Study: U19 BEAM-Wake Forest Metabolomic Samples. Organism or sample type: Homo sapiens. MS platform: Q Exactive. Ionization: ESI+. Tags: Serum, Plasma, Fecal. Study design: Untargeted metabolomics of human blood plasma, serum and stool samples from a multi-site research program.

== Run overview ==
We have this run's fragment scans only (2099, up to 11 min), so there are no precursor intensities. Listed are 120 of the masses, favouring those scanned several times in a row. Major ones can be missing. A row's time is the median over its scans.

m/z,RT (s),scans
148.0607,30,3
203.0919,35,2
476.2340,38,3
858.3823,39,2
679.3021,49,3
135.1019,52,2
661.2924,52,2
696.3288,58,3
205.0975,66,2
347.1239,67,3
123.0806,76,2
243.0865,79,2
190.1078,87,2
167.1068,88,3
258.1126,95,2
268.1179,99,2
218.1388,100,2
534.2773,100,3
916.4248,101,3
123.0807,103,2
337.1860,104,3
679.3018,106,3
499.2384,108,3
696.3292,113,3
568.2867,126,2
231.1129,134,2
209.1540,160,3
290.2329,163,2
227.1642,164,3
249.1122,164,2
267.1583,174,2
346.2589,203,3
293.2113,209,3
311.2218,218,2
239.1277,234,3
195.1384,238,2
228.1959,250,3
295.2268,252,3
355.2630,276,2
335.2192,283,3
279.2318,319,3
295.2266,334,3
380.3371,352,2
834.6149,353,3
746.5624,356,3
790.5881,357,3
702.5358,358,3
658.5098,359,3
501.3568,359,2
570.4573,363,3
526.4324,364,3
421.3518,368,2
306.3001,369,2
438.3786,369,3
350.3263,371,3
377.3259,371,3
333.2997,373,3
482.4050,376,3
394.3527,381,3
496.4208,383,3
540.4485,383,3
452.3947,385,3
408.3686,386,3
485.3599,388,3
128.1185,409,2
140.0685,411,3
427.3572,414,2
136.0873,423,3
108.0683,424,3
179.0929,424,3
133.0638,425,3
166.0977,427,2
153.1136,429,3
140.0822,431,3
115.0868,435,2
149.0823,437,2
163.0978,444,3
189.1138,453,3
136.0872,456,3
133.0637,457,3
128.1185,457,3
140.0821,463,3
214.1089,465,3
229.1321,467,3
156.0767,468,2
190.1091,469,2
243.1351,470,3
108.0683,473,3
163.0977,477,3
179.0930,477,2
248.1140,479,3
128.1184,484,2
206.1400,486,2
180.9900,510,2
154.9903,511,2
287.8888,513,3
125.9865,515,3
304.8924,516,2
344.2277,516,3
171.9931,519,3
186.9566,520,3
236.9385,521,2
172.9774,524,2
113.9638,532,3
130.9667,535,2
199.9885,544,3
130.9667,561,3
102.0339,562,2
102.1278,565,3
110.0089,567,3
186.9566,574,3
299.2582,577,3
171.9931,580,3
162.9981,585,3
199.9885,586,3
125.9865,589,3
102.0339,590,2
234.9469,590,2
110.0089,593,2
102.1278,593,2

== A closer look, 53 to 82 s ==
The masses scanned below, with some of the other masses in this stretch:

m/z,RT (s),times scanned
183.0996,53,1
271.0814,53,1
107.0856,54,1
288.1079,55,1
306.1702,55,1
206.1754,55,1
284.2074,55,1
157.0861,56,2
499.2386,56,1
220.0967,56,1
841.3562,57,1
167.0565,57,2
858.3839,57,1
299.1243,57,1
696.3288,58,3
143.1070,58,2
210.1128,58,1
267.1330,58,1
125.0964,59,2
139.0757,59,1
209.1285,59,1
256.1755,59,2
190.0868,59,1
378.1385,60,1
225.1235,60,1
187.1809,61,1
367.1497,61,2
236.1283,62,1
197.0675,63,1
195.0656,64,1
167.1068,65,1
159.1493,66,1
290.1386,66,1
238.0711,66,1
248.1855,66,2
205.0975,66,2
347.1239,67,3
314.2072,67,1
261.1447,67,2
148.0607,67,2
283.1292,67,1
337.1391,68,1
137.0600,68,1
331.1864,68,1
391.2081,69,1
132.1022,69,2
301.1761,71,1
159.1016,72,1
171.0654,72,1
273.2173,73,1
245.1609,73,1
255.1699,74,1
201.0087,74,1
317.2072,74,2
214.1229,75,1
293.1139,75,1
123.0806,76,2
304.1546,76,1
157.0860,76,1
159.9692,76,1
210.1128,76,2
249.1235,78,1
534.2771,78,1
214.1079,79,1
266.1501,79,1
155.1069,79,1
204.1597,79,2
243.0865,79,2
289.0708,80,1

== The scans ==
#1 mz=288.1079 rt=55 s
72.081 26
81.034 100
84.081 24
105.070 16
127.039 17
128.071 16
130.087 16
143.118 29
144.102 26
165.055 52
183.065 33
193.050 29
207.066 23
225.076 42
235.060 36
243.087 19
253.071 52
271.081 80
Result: Ion formula C12H18NO7+; adduct and structure open.
Assigned peaks:
271.081 = C12H15O7+ (loss of NH3)
253.071 = C12H13O6+ (loss of H2O + NH3)
243.087 = C11H15O6+ (loss of CH3NO)
235.060 = C12H11O5+ (loss of 2 H2O + NH3)
225.076 = C11H13O5+ (loss of CH5NO2)
207.066 = C11H11O4+
193.050 = C10H9O4+
183.065 = C9H11O4+
165.055 = C9H9O3+
127.039 = C6H7O3+
105.070 = C8H9+
81.034 = C5H5O+

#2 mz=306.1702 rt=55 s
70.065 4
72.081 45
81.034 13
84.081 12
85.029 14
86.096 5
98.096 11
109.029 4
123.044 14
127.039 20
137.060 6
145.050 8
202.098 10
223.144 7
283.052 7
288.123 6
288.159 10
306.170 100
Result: C17H24NO4+ fits the precursor's mass; [M+H]+ of C17H23NO4. Structure not assigned.
Assigned peaks:
306.170 = C17H24NO4+ precursor
288.159 = C17H22NO3+ (loss of H2O)
145.050 = C6H9O4+
137.060 = C8H9O2+
127.039 = C6H7O3+
123.044 = C7H7O2+
109.029 = C6H5O2+
98.096 = C6H12N+
86.096 = C5H12N+
85.029 = C4H5O2+
84.081 = C5H10N+
81.034 = C5H5O+
72.081 = C4H10N+
70.065 = C4H8N+

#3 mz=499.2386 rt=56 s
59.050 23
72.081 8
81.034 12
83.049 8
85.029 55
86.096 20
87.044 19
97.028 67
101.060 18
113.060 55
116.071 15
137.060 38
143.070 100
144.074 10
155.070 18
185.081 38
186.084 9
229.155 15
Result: Small ions: 155.070 C8H11O3+, 143.070 C7H11O3+, 116.071 C5H10NO2+, 113.060 C6H9O2+, 101.060 C5H9O2+, 97.028 C5H5O2+, 87.044 C4H7O2+, 86.096 C5H12N+, 85.029 C4H5O2+, 83.049 C5H7O+, 81.034 C5H5O+, 72.081 C4H10N+, 59.050 C3H7O+. Possible markers: 86.096 (leucine or isoleucine immonium). Formula: undetermined. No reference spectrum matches.

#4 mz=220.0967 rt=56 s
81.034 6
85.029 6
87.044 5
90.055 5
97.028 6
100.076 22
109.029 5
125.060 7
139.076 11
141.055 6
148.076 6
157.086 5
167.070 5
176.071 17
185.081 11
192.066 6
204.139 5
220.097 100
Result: Ion formula C12H14NO3+; adduct and structure open.
Assigned peaks:
220.097 = C12H14NO3+ precursor
192.066 = C10H10NO3+ (loss of C2H4)
176.071 = C10H10NO2+ (loss of C2H4O)
167.070 = C9H11O3+ (loss of C3H3N)
148.076 = C9H10NO+ (loss of C3H4O2)
141.055 = C7H9O3+ (loss of C5H5N)
139.076 = C8H11O2+ (loss of C4H3NO)
125.060 = C7H9O2+ (loss of C5H5NO)
109.029 = C6H5O2+
100.076 = C5H10NO+
97.028 = C5H5O2+
90.055 = C3H8NO2+
87.044 = C4H7O2+
85.029 = C4H5O2+
81.034 = C5H5O+

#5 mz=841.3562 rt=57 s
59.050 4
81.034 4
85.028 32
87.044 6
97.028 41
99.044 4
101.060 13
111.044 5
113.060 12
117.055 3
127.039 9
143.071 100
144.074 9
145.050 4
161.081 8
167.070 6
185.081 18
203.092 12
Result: Small ions: 143.071 C7H11O3+, 127.039 C6H7O3+, 113.060 C6H9O2+, 101.060 C5H9O2+, 97.028 C5H5O2+, 87.044 C4H7O2+, 85.028 C4H5O2+. Formula: undetermined. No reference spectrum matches.

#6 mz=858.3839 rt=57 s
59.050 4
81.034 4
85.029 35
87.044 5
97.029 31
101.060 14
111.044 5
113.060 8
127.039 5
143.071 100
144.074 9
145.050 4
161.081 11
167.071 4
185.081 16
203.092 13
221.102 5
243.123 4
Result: Ion formula probably C33H64NO24+.
Assigned peaks:
221.102 = C9H17O6+
203.092 = C9H15O5+
185.081 = C9H13O4+
167.071 = C9H11O3+
161.081 = C7H13O4+
143.071 = C7H11O3+
127.039 = C6H7O3+
113.060 = C6H9O2+
111.044 = C6H7O2+
101.060 = C5H9O2+
97.029 = C5H5O2+
87.044 = C4H7O2+
85.029 = C4H5O2+

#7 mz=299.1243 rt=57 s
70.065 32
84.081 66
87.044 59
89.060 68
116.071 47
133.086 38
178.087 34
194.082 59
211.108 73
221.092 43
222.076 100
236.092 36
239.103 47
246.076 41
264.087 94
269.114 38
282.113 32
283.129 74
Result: Ion formula C13H19N2O6+; adduct and structure open.
Structure candidates for C13H15NO6 [M+NH4]+, most likely first:
O=C(O)CCc1cc(O)c2n(c1=O)C(C(=O)O)CCC2 0.11
something else 0.89
Assigned peaks:
269.114 = C12H17N2O5+ (loss of CH2O)
264.087 = C13H14NO5+ (loss of H2O + NH3)
246.076 = C13H12NO4+ (loss of 2 H2O + NH3)
239.103 = C11H15N2O4+ (loss of C2H4O2)
236.092 = C12H14NO4+ (loss of CH5NO2)
222.076 = C11H12NO4+ (loss of C2H7NO2)
221.092 = C11H13N2O3+ (loss of C2H6O3)
211.108 = C10H15N2O3+ (loss of C3H4O3)
194.082 = C10H12NO3+
178.087 = C10H12NO2+
133.086 = C6H13O3+
116.071 = C5H10NO2+
89.060 = C4H9O2+
87.044 = C4H7O2+
84.081 = C5H10N+
70.065 = C4H8N+

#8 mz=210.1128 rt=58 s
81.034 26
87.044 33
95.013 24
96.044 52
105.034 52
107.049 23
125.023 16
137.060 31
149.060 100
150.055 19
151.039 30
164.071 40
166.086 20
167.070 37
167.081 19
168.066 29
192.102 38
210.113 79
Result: Likely formula C11H15NO3 ([M+H]+, ion C11H16NO3+).
Assigned peaks:
210.113 = C11H16NO3+ precursor
192.102 = C11H14NO2+ (loss of H2O)
168.066 = C8H10NO3+ (loss of C3H6)
167.070 = C9H11O3+ (loss of C2H5N)
166.086 = C9H12NO2+ (loss of C2H4O)
164.071 = C9H10NO2+ (loss of C2H6O)
151.039 = C8H7O3+ (loss of C3H9N)
150.055 = C8H8NO2+ (loss of C3H8O)
149.060 = C9H9O2+ (loss of C2H7NO)
137.060 = C8H9O2+ (loss of C3H7NO)
125.023 = C6H5O3+ (loss of C5H11N)
107.049 = C7H7O+
105.034 = C7H5O+
96.044 = C5H6NO+
95.013 = C5H3O2+
87.044 = C4H7O2+
81.034 = C5H5O+

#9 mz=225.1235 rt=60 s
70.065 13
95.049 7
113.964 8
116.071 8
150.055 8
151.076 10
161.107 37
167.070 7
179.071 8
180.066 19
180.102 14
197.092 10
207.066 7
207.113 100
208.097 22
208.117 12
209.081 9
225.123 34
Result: Likely formula C11H16N2O3 ([M+H]+, ion C11H17N2O3+).
Assigned peaks:
225.123 = C11H17N2O3+ precursor
208.097 = C11H14NO3+ (loss of NH3)
207.113 = C11H15N2O2+ (loss of H2O)
197.092 = C9H13N2O3+ (loss of C2H4)
180.102 = C10H14NO2+ (loss of CH3NO)
180.066 = C9H10NO3+ (loss of C2H7N)
179.071 = C10H11O3+ (loss of CH6N2)
167.070 = C9H11O3+ (loss of C2H6N2)
161.107 = C10H13N2+ (loss of CH2O2 + H2O)
151.076 = C9H11O2+ (loss of C2H6N2O)
150.055 = C8H8NO2+ (loss of C3H9NO)
116.071 = C5H10NO2+
95.049 = C6H7O+
70.065 = C4H8N+

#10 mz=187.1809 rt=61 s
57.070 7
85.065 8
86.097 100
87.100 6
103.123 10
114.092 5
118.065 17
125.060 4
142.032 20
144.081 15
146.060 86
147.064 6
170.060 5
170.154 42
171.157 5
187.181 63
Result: Likely formula C10H22N2O ([M+H]+, ion C10H23N2O+). Class: Carboximidic acids and derivatives.
Structure candidates for C10H22N2O [M+H]+, most likely first:
C5:0 Cadaverine, CCCCC(=O)NCCCCCN (in silico) 0.08
N-(5-aminopentyl)-3-methylbutanamide, CC(C)CC(=O)NCCCCCN (in silico) 0.04
something else 0.88
Assigned peaks:
187.181 = C10H23N2O+ precursor
170.154 = C10H20NO+ (loss of NH3)
114.092 = C6H12NO+ (loss of C4H11N)
103.123 = C5H15N2+ (loss of C5H8O)
86.097 = C5H12N+
85.065 = C5H9O+
57.070 = C4H9+

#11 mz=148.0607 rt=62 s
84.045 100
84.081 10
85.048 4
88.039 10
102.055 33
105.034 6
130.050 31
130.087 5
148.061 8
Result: Neutral formula C5H9NO4 ([M+H]+); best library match glutamic acid, SMILES C(=O)(O)C(N)CCC(=O)O. Regioisomers cannot be ruled out by MS2.
Assigned peaks:
148.061 = C5H10NO4+ precursor
130.050 = C5H8NO3+ (loss of H2O)
102.055 = C4H8NO2+ (loss of CH2O2)
84.045 = C4H6NO+ (loss of CH2O2 + H2O)

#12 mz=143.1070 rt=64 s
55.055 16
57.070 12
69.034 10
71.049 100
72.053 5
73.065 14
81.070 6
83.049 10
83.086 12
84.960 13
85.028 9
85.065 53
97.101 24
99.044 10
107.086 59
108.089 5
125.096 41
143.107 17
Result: Ion formula C8H15O2+; adduct and structure open. May be an in-source fragment.
Assigned peaks:
143.107 = C8H15O2+ precursor
125.096 = C8H13O+ (loss of H2O)
107.086 = C8H11+ (loss of 2 H2O)
99.044 = C5H7O2+ (loss of C3H8)
97.101 = C7H13+ (loss of CH2O2)
85.065 = C5H9O+ (loss of C3H6O)
85.028 = C4H5O2+ (loss of C4H10)
83.086 = C6H11+ (loss of C2H4O2)
83.049 = C5H7O+ (loss of C3H8O)
81.070 = C6H9+ (loss of C2H6O2)
73.065 = C4H9O+ (loss of C4H6O)
71.049 = C4H7O+ (loss of C4H8O)
69.034 = C4H5O+ (loss of C4H10O)
57.070 = C4H9+ (loss of C4H6O2)
55.055 = C4H7+ (loss of C4H8O2)

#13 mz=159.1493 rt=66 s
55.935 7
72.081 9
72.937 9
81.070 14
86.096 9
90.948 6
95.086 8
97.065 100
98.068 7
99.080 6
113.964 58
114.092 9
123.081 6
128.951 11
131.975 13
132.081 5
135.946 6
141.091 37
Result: Likely formula C8H18N2O ([M+H]+, ion C8H19N2O+). Some main peaks are unassigned, so the spectrum may be mixed.

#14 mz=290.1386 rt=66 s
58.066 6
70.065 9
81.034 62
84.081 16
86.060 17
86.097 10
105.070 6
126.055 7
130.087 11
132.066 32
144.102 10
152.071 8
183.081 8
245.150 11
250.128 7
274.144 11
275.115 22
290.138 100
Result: Likely formula C16H19NO4 ([M+H]+, ion C16H20NO4+).
Assigned peaks:
290.138 = C16H20NO4+ precursor
275.115 = C15H17NO4+•
183.081 = C13H11O+
152.071 = C8H10NO2+
144.102 = C7H14NO2+
132.066 = C5H10NO3+
130.087 = C6H12NO2+
126.055 = C6H8NO2+
105.070 = C8H9+
86.097 = C5H12N+
86.060 = C4H8NO+
84.081 = C5H10N+
81.034 = C5H5O+
70.065 = C4H8N+
58.066 = C3H8N+

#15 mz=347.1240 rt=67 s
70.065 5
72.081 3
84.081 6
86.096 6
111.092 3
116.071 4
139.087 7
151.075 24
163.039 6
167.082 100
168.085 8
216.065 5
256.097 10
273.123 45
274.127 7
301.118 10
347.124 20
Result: Likely formula C17H18N2O6 ([M+H]+, ion C17H19N2O6+).
Assigned peaks:
347.124 = C17H19N2O6+ precursor
301.118 = C16H17N2O4+ (loss of CH2O2)
273.123 = C15H17N2O3+ (loss of C2H2O3)
256.097 = C15H14NO3+ (loss of C2H5NO3)
216.065 = C12H10NO3+
167.082 = C8H11N2O2+
163.039 = C9H7O3+
151.075 = C9H11O2+
139.087 = C7H11N2O+
86.096 = C5H12N+
84.081 = C5H10N+
70.065 = C4H8N+

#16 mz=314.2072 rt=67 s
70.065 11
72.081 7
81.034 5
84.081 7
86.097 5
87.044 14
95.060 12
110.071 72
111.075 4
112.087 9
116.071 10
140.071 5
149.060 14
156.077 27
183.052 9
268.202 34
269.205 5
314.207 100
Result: Ion formula probably C15H28N3O4+.
Assigned peaks:
314.207 = C15H28N3O4+ precursor
268.202 = C14H26N3O2+ (loss of CH2O2)
156.077 = C6H10N3O2+
149.060 = C9H9O2+
140.071 = C7H10NO2+
116.071 = C5H10NO2+
112.087 = C5H10N3+
110.071 = C5H8N3+
95.060 = C5H7N2+
87.044 = C4H7O2+
86.097 = C5H12N+
84.081 = C5H10N+
81.034 = C5H5O+
72.081 = C4H10N+
70.065 = C4H8N+

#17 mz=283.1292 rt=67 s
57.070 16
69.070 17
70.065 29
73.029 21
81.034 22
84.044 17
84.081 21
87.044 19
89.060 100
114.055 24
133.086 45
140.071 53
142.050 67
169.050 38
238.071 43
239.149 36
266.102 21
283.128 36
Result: Likely formula C13H15NO5 ([M+NH4]+, ion C13H19N2O5+). Class: Carboxylic acids and derivatives.
Assigned peaks:
283.128 = C13H19N2O5+ precursor
266.102 = C13H16NO5+ (loss of NH3)
238.071 = C11H12NO5+ (loss of C2H7N)
169.050 = C8H9O4+
142.050 = C6H8NO3+
140.071 = C7H10NO2+
133.086 = C6H13O3+
114.055 = C5H8NO2+
89.060 = C4H9O2+
87.044 = C4H7O2+
84.081 = C5H10N+
84.044 = C4H6NO+
81.034 = C5H5O+
73.029 = C3H5O2+
70.065 = C4H8N+
69.070 = C5H9+
57.070 = C4H9+

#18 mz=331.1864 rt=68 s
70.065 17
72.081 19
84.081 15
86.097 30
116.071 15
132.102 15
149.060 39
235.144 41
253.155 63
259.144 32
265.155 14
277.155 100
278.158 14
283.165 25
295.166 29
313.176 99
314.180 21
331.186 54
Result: Likely formula C15H26N2O6 ([M+H]+, ion C15H27N2O6+).
Assigned peaks:
331.186 = C15H27N2O6+ precursor
313.176 = C15H25N2O5+ (loss of H2O)
295.166 = C15H23N2O4+ (loss of 2 H2O)
283.165 = C14H23N2O4+ (loss of CH4O2)
277.155 = C15H21N2O3+ (loss of 3 H2O)
265.155 = C14H21N2O3+
259.144 = C15H19N2O2+
253.155 = C13H21N2O3+ (loss of C2H6O3)
235.144 = C13H19N2O2+
149.060 = C9H9O2+
132.102 = C6H14NO2+
116.071 = C5H10NO2+
86.097 = C5H12N+
84.081 = C5H10N+
72.081 = C4H10N+
70.065 = C4H8N+

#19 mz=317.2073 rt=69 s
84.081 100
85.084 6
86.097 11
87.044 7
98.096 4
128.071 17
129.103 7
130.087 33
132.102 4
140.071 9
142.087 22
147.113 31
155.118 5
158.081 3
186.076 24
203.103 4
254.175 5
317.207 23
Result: Likely formula C15H28N2O5 ([M+H]+, ion C15H29N2O5+).
Structure candidates for C15H28N2O5 [M+H]+, most likely first:
9-[[(5S)-5-amino-5-carboxypentyl]amino]-9-oxononanoic acid, NC(CCCCNC(=O)CCCCCCCC(=O)O)C(=O)O 0.13
9-[[(1S)-5-amino-1-carboxypentyl]amino]-9-oxononanoic acid, NCCCCC(NC(=O)CCCCCCCC(=O)O)C(=O)O (in silico) 0.04
something else 0.83
Assigned peaks:
317.207 = C15H29N2O5+ precursor
254.175 = C14H24NO3+ (loss of CH5NO2)
186.076 = C8H12NO4+
155.118 = C8H15N2O+
147.113 = C6H15N2O2+
142.087 = C7H12NO2+
140.071 = C7H10NO2+
132.102 = C6H14NO2+
130.087 = C6H12NO2+
129.103 = C6H13N2O+
128.071 = C6H10NO2+
98.096 = C6H12N+
87.044 = C4H7O2+
86.097 = C5H12N+
84.081 = C5H10N+

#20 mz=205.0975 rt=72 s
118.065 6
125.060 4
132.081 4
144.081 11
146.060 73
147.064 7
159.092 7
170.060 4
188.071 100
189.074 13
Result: Tryptophan, C11H12N2O2, [M+H]+, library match (level 2). SMILES NC(Cc1c[nH]c2ccccc12)C(=O)O Alternative with the same formula: O=C(O)CNCc1c[nH]c2ccccc12.
Assigned peaks:
188.071 = C11H10NO2+ (loss of NH3)
170.060 = C11H8NO+ (loss of H2O + NH3)
159.092 = C10H11N2+ (loss of CH2O2)
146.060 = C9H8NO+ (loss of C2H5NO)
144.081 = C10H10N+ (loss of CH3NO2)
132.081 = C9H10N+ (loss of C2H3NO2)
118.065 = C8H8N+ (loss of C3H5NO2)

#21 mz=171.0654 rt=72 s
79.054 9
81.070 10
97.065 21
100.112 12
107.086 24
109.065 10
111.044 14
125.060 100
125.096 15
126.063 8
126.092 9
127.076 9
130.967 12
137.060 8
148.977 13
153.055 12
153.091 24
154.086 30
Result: Likely formula C8H10O4 ([M+H]+, ion C8H11O4+).
Assigned peaks:
153.055 = C8H9O3+ (loss of H2O)
127.076 = C7H11O2+ (loss of CO2)
125.060 = C7H9O2+ (loss of CH2O2)
111.044 = C6H7O2+ (loss of C2H4O2)
109.065 = C7H9O+ (loss of CH2O3)
97.065 = C6H9O+ (loss of C2H2O3)
81.070 = C6H9+ (loss of C2H2O4)
79.054 = C6H7+ (loss of C2H4O4)

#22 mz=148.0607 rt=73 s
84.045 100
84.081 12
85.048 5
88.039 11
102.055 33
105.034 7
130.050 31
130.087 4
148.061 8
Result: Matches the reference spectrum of glutamic acid. Formula C5H9NO4, ion [M+H]+, structure NC(CCC(=O)O)C(=O)O. Stereochemistry is not determined.
Assigned peaks:
148.061 = C5H10NO4+ precursor
130.050 = C5H8NO3+ (loss of H2O)
102.055 = C4H8NO2+ (loss of CH2O2)
84.045 = C4H6NO+ (loss of CH2O2 + H2O)

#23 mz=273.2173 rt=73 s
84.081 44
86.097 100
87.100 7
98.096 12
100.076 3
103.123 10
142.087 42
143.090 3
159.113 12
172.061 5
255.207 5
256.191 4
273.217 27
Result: Likely formula C14H28N2O3 ([M+H]+, ion C14H29N2O3+).
Assigned peaks:
273.217 = C14H29N2O3+ precursor
255.207 = C14H27N2O2+ (loss of H2O)
159.113 = C7H15N2O2+
142.087 = C7H12NO2+
103.123 = C5H15N2+
98.096 = C6H12N+
86.097 = C5H12N+
84.081 = C5H10N+

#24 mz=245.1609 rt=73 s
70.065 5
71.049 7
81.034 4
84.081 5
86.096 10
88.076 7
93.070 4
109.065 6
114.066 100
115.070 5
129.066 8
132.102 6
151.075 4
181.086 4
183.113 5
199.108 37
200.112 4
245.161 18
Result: Likely formula C10H20N4O3 ([M+H]+, ion C10H21N4O3+). Class: Carboxylic acids and derivatives.
Structure candidates for C10H20N4O3 [M+H]+, most likely first:
CCC(C)C(NC(=O)CN(C)C(=N)N)C(=O)O 0.06
CC(C)CC(NC(=O)CN(C)C(=N)N)C(=O)O 0.05
something else 0.89
Assigned peaks:
245.161 = C10H21N4O3+ precursor
199.108 = C9H15N2O3+ (loss of CH6N2)
183.113 = C9H15N2O2+ (loss of CH6N2O)
132.102 = C6H14NO2+
129.066 = C5H9N2O2+
114.066 = C4H8N3O+
109.065 = C7H9O+
88.076 = C4H10NO+
86.096 = C5H12N+
84.081 = C5H10N+
71.049 = C4H7O+
70.065 = C4H8N+

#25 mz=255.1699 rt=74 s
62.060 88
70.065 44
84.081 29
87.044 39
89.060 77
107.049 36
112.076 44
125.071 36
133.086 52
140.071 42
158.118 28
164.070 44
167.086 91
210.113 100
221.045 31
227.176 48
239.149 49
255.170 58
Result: Ion formula probably C13H23N2O3+. This scan alone may not settle the call.
Assigned peaks:
255.170 = C13H23N2O3+ precursor
227.176 = C12H23N2O2+ (loss of CO)
210.113 = C11H16NO3+ (loss of C2H7N)
158.118 = C8H16NO2+ (loss of C5H7NO)
140.071 = C7H10NO2+
125.071 = C6H9N2O+
112.076 = C6H10NO+
107.049 = C7H7O+
87.044 = C4H7O2+
84.081 = C5H10N+
70.065 = C4H8N+
62.060 = C2H8NO+

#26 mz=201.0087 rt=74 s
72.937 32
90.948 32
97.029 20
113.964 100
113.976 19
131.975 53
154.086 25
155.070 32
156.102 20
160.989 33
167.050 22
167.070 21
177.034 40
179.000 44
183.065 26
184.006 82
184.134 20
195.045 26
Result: Likely iron adduct ion: FeC7H10N2Na+.

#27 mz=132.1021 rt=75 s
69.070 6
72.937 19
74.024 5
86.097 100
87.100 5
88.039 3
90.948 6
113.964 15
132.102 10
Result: Likely formula C6H13NO2 ([M+H]+, ion C6H14NO2+). Class: Carboxylic acids and derivatives.
Structure candidates for C6H13NO2 [M+H]+, most likely first:
Leucine, CC(C)CC(N)C(=O)O 0.22
Isoleucine, CCC(C)C(N)C(=O)O 0.12
Norleucine, CCCCC(N)C(=O)O 0.05
something else 0.61
Assigned peaks:
132.102 = C6H14NO2+ precursor
86.097 = C5H12N+ (loss of CH2O2)
74.024 = C2H4NO2+ (loss of C4H10)
69.070 = C5H9+ (loss of CH5NO2)

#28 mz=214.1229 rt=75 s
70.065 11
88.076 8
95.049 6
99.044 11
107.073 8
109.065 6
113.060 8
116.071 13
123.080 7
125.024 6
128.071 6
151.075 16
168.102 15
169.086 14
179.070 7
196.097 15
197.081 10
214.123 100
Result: Ion formula probably C14H16NO+. Another ion of the same compound would help confirm this.

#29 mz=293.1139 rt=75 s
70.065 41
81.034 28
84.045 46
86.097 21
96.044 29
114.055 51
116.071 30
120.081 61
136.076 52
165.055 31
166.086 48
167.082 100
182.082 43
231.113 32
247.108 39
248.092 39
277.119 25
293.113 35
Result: Likely formula C14H16N2O5 ([M+H]+, ion C14H17N2O5+). Class: Carboxylic acids and derivatives.
Assigned peaks:
293.113 = C14H17N2O5+ precursor
248.092 = C13H14NO4+ (loss of CH3NO)
247.108 = C13H15N2O3+ (loss of CH2O2)
231.113 = C13H15N2O2+ (loss of CH2O3)
182.082 = C9H12NO3+
167.082 = C8H11N2O2+
166.086 = C9H12NO2+
165.055 = C9H9O3+
136.076 = C8H10NO+
120.081 = C8H10N+
116.071 = C5H10NO2+
114.055 = C5H8NO2+
96.044 = C5H6NO+
86.097 = C5H12N+
84.045 = C4H6NO+
81.034 = C5H5O+
70.065 = C4H8N+

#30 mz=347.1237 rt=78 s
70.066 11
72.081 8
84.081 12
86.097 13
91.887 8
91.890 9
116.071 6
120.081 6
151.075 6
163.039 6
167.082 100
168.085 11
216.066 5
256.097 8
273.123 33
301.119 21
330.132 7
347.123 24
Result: Likely formula C17H18N2O6 ([M+H]+, ion C17H19N2O6+).
Assigned peaks:
347.123 = C17H19N2O6+ precursor
301.119 = C16H17N2O4+ (loss of CH2O2)
273.123 = C15H17N2O3+ (loss of C2H2O3)
256.097 = C15H14NO3+ (loss of C2H5NO3)
216.066 = C12H10NO3+
167.082 = C8H11N2O2+
163.039 = C9H7O3+
151.075 = C9H11O2+
120.081 = C8H10N+
116.071 = C5H10NO2+
86.097 = C5H12N+
84.081 = C5H10N+
72.081 = C4H10N+
70.066 = C4H8N+

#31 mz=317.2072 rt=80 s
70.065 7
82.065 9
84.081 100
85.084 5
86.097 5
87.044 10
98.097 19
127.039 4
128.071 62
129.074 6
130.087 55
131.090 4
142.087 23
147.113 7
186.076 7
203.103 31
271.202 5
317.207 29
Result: Likely formula C15H28N2O5 ([M+H]+, ion C15H29N2O5+). Class: Carboxylic acids and derivatives.
Assigned peaks:
317.207 = C15H29N2O5+ precursor
271.202 = C14H27N2O3+ (loss of CH2O2)
203.103 = C8H15N2O4+
186.076 = C8H12NO4+
147.113 = C6H15N2O2+
142.087 = C7H12NO2+
130.087 = C6H12NO2+
128.071 = C6H10NO2+
98.097 = C6H12N+
87.044 = C4H7O2+
86.097 = C5H12N+
84.081 = C5H10N+
82.065 = C5H8N+
70.065 = C4H8N+

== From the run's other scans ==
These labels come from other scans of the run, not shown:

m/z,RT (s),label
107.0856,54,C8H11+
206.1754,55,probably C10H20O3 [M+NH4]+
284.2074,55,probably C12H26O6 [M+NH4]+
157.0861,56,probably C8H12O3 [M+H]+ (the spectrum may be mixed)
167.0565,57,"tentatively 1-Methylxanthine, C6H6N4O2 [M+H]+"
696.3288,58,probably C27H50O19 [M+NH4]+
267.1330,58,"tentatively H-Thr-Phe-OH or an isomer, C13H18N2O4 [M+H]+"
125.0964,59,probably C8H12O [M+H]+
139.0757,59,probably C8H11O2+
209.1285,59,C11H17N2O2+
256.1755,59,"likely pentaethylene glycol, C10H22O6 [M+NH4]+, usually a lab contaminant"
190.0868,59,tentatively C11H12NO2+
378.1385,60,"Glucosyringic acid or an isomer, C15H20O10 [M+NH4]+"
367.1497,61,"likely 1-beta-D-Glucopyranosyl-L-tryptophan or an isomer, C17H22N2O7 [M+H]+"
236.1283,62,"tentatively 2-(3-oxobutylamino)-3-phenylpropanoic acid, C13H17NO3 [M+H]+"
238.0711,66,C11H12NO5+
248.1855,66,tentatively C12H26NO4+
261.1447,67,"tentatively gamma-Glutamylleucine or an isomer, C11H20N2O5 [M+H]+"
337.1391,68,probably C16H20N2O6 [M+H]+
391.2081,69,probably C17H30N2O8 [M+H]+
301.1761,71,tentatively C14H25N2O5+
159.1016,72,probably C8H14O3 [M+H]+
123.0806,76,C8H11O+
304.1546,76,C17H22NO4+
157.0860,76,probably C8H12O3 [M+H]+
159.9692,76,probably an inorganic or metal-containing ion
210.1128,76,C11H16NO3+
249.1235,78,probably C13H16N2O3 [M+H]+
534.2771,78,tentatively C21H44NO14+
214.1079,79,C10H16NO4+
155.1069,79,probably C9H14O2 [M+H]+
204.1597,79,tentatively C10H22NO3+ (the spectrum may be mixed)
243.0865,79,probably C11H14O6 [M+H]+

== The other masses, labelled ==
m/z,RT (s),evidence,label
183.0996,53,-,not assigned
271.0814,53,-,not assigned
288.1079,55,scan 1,C12H18NO7+
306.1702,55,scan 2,probably C17H23NO4 [M+H]+
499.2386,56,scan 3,not assigned
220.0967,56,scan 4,C12H14NO3+
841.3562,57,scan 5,not assigned
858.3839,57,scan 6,tentatively C33H64NO24+
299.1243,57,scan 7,C13H19N2O6+
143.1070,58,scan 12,C8H15O2+
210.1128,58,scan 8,probably C11H15NO3 [M+H]+
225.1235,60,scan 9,probably C11H16N2O3 [M+H]+
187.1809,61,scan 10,probably C10H22N2O [M+H]+
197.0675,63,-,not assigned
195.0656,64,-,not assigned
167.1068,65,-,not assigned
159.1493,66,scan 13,probably C8H18N2O [M+H]+ (the spectrum may be mixed)
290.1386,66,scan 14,probably C16H19NO4 [M+H]+
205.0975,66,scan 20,"putatively Tryptophan or an isomer, C11H12N2O2 [M+H]+"
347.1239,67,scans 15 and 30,probably C17H18N2O6 [M+H]+
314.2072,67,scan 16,tentatively C15H28N3O4+
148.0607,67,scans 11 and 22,"putatively glutamic acid, C5H9NO4 [M+H]+"
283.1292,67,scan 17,probably C13H15NO5 [M+NH4]+
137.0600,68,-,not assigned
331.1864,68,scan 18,probably C15H26N2O6 [M+H]+
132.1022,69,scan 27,probably C6H13NO2 [M+H]+
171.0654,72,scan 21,probably C8H10O4 [M+H]+
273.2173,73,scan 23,probably C14H28N2O3 [M+H]+
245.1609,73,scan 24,probably C10H20N4O3 [M+H]+
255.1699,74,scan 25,tentatively C13H23N2O3+
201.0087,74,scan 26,probably an iron adduct ion
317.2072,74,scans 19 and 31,probably C15H28N2O5 [M+H]+
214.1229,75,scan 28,tentatively C14H16NO+
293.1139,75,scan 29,probably C14H16N2O5 [M+H]+
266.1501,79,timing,probably [M+NH4]+ of the molecule that gives 249.1235 (C13H16N2O3)
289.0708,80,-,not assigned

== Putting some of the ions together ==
- At 78 s, 2 masses probably come from one molecule, C13H16N2O3: 249.1235 [M+H]+ and 266.1501 [M+NH4]+.